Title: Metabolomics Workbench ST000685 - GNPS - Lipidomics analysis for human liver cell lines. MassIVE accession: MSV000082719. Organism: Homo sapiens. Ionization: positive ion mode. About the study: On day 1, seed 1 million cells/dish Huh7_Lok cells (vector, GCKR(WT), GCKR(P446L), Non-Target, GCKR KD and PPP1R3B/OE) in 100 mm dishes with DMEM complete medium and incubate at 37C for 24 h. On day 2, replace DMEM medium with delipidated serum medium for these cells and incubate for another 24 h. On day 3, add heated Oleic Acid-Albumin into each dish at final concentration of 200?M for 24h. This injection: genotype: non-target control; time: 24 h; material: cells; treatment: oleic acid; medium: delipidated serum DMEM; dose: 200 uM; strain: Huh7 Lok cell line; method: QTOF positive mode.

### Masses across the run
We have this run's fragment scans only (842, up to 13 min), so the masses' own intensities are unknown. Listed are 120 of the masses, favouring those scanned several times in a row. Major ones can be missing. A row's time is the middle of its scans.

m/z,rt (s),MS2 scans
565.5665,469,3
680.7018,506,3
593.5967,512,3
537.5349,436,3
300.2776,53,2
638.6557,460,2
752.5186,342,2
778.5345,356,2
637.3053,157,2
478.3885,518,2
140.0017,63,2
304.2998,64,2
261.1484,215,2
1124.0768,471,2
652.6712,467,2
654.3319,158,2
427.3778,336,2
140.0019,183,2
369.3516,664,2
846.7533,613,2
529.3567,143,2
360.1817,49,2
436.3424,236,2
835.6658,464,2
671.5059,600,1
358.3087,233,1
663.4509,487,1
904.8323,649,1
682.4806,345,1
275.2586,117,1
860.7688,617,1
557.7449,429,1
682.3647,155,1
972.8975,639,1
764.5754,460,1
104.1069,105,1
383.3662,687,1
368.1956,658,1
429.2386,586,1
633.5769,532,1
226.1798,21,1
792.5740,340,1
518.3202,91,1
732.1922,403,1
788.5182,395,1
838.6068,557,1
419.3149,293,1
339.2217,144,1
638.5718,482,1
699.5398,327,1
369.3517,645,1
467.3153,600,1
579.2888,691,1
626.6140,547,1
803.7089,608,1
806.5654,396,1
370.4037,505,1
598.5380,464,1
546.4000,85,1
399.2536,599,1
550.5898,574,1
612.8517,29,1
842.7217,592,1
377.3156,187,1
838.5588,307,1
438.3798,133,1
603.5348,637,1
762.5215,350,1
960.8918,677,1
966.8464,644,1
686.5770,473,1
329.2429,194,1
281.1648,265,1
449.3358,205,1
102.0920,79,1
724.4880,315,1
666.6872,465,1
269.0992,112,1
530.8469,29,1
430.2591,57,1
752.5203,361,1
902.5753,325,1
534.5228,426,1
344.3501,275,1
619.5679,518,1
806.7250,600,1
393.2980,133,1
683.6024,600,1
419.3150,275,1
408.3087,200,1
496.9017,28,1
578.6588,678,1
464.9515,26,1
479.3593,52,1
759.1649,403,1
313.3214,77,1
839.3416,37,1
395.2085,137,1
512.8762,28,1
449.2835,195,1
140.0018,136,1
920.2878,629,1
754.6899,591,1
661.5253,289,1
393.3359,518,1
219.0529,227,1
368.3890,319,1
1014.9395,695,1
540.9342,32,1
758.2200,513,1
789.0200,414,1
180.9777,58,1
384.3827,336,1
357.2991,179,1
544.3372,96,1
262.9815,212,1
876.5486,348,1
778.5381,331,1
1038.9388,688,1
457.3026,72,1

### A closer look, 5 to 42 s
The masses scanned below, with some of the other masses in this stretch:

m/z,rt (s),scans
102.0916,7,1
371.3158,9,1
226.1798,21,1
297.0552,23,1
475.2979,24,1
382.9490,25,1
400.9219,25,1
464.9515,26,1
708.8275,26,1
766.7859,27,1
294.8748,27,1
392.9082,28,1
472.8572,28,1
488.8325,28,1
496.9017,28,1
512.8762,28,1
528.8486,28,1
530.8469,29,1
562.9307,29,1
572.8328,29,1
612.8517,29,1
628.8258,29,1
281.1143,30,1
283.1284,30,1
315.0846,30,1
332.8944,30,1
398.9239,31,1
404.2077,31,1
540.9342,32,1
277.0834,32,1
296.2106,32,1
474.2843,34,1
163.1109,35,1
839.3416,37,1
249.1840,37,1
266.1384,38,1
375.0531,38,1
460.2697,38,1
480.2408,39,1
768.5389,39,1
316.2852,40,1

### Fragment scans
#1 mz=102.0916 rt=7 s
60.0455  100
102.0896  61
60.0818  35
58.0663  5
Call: Tentative composition C5H12NO+.

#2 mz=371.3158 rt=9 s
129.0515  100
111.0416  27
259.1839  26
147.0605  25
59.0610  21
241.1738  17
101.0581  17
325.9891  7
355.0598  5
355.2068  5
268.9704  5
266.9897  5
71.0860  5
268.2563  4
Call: Tentative composition C22H43O4+. A better scan would help confirm this.

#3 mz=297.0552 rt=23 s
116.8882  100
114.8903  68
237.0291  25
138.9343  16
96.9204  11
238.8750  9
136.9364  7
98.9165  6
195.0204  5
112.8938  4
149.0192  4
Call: Likely inorganic or metal-containing ion. Confidence 0.80.

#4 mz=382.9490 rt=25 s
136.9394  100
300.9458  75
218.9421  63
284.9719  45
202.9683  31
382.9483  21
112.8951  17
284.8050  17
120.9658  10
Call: Likely inorganic or metal-containing ion. Confidence 0.80.

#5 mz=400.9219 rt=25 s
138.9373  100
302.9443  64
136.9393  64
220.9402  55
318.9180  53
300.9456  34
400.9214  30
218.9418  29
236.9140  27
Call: Likely inorganic or metal-containing ion. Confidence 0.80.

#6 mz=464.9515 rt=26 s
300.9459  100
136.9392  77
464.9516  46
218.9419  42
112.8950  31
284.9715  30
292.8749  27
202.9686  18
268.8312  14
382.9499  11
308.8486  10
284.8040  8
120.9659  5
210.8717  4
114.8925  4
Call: Likely inorganic or metal-containing ion. Confidence 0.80.

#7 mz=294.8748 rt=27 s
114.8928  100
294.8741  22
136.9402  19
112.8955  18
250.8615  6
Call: Likely inorganic or metal-containing ion. Confidence 0.80.

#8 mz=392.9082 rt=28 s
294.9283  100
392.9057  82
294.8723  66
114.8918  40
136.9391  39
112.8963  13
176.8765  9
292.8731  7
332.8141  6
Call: Likely inorganic or metal-containing ion. Confidence 0.80.

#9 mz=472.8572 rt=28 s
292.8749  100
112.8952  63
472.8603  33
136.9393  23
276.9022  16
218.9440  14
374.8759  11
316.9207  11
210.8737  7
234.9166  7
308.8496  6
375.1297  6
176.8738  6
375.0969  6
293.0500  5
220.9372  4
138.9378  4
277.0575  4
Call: Likely inorganic or metal-containing ion. Confidence 0.80.

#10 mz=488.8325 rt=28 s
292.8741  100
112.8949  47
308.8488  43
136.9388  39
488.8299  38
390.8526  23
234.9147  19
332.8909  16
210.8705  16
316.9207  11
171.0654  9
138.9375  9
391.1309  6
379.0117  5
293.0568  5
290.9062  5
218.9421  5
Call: Likely inorganic or metal-containing ion. Confidence 0.80.

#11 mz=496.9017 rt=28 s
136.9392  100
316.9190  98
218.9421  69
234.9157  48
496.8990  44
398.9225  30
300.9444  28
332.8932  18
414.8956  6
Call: Likely inorganic or metal-containing ion. Confidence 0.80.

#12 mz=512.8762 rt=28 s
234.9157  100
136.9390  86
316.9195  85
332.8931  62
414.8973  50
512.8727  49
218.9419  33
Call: Likely inorganic or metal-containing ion. Confidence 0.80.

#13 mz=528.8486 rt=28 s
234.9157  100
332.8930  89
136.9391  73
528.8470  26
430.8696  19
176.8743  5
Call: Likely inorganic or metal-containing ion. Confidence 0.80.

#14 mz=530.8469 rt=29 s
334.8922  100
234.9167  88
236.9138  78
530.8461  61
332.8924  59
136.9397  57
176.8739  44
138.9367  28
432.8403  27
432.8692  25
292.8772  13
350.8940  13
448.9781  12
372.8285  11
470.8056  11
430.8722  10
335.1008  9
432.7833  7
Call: Likely inorganic or metal-containing ion. Confidence 0.80.

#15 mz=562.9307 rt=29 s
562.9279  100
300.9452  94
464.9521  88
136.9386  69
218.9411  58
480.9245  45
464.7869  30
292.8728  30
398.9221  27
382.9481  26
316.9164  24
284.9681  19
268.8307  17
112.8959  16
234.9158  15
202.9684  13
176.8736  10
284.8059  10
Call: Likely inorganic or metal-containing ion. Confidence 0.80.

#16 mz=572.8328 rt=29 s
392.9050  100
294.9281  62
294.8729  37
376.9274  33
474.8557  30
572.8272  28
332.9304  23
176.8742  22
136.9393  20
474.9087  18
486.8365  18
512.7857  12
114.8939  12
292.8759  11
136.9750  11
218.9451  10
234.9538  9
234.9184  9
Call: Likely inorganic or metal-containing ion. Confidence 0.80.

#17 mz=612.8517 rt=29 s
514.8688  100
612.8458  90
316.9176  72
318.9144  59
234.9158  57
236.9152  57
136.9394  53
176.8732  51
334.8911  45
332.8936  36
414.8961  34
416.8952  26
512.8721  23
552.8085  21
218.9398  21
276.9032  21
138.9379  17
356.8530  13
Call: Likely inorganic or metal-containing ion. Confidence 0.80.

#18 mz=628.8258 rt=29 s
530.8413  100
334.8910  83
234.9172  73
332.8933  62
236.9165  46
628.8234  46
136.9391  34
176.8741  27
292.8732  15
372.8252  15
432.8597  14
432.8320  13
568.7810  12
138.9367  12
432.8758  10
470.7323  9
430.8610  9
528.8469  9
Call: Likely inorganic or metal-containing ion. Confidence 0.80.

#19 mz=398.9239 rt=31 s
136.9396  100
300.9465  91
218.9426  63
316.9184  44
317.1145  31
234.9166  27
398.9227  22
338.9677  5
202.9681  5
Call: Likely inorganic or metal-containing ion. Confidence 0.80.

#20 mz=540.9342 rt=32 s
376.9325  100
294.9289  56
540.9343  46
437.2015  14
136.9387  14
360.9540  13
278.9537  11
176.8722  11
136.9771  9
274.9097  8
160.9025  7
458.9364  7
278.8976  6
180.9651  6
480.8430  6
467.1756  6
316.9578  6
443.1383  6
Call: Likely inorganic or metal-containing ion. Confidence 0.80.

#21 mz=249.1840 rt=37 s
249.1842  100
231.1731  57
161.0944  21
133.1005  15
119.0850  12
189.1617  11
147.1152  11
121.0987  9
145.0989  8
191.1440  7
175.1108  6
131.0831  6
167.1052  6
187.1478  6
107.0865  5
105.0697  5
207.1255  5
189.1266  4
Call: Likely formula C16H24O2 ([M+H]+, ion C16H25O2+). Confidence 0.81.
Annotated peaks: 105.0697 = C8H9+ (loss of C8H16O2) | 119.0850 = C9H11+ (loss of C7H14O2) | 133.1005 = C10H13+ (loss of C6H12O2) | 147.1152 = C11H15+ (loss of C5H10O2) | 161.0944 = C11H13O+ (loss of C5H12O) | 167.1052 = C10H15O2+ (loss of C6H10) | 175.1108 = C12H15O+ (loss of C4H10O) | 187.1478 = C14H19+ (loss of C2H6O2) | 189.1266 = C13H17O+ (loss of C3H8O) | 189.1617 = C14H21+ (loss of C2H4O2) | 231.1731 = C16H23O+ (loss of H2O) | 249.1842 = C16H25O2+ precursor

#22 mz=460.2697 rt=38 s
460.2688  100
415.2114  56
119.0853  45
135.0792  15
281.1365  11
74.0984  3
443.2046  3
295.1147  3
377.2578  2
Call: Tentative composition C26H38NO6+. Confidence 0.59.
Annotated peaks: 119.0853 = C9H11+ | 135.0792 = C9H11O+ | 281.1365 = C15H21O5+ (loss of C11H17NO) | 295.1147 = C15H19O6+ (loss of C11H19N) | 415.2114 = C24H31O6+ (loss of C2H7N) | 460.2688 = C26H38NO6+ precursor

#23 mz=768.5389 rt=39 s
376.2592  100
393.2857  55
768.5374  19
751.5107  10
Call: [2M+NH4]+ of C21H33N3O3; best candidate, uncertain: CC(C)(C)C(=O)Nc1cc(NC(=O)C(C)(C)C)cc(NC(=O)C(C)(C)C)c1. This ion alone may not settle the call. Confidence 0.56.
Annotated peaks: 751.5107 = C42H67N6O6+ (loss of NH3) | 768.5374 = C42H70N7O6+ precursor

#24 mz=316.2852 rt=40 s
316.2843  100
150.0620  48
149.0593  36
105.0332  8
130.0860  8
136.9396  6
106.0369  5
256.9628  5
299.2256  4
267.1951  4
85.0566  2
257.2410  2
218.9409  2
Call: Tentative composition C18H38NO3+.

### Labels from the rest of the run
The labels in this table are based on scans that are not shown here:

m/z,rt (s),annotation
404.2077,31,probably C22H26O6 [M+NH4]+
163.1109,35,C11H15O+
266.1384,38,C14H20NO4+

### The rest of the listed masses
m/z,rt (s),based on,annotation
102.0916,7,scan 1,tentatively C5H12NO+
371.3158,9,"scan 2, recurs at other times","tentatively C22H43O4+ (perhaps background, or a peak's tail)"
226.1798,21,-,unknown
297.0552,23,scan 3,probably an inorganic or metal-containing ion
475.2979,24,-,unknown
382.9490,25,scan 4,probably an inorganic or metal-containing ion
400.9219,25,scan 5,probably an inorganic or metal-containing ion
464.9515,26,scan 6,probably an inorganic or metal-containing ion
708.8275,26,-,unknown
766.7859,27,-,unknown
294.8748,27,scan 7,probably an inorganic or metal-containing ion
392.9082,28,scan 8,probably an inorganic or metal-containing ion
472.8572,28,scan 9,probably an inorganic or metal-containing ion
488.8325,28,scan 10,probably an inorganic or metal-containing ion
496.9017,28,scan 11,probably an inorganic or metal-containing ion
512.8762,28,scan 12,probably an inorganic or metal-containing ion
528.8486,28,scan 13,probably an inorganic or metal-containing ion
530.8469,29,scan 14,probably an inorganic or metal-containing ion
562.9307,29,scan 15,probably an inorganic or metal-containing ion
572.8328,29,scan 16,probably an inorganic or metal-containing ion
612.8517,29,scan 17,probably an inorganic or metal-containing ion
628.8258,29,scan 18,probably an inorganic or metal-containing ion
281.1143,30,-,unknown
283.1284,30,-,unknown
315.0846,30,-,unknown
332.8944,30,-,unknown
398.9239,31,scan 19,probably an inorganic or metal-containing ion
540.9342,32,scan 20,probably an inorganic or metal-containing ion
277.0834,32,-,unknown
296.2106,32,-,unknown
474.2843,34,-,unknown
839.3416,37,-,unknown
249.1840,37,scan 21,probably C16H24O2 [M+H]+
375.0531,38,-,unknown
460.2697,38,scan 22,tentatively C26H38NO6+
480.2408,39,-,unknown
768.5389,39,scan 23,"tentatively CC(C)(C)C(=O)Nc1cc(NC(=O)C(C)(C)C)cc(NC(=O)C(C)(C)C)c1, C21H33N3O3 [2M+NH4]+, usually a lab contaminant"
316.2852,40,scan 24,tentatively C18H38NO3+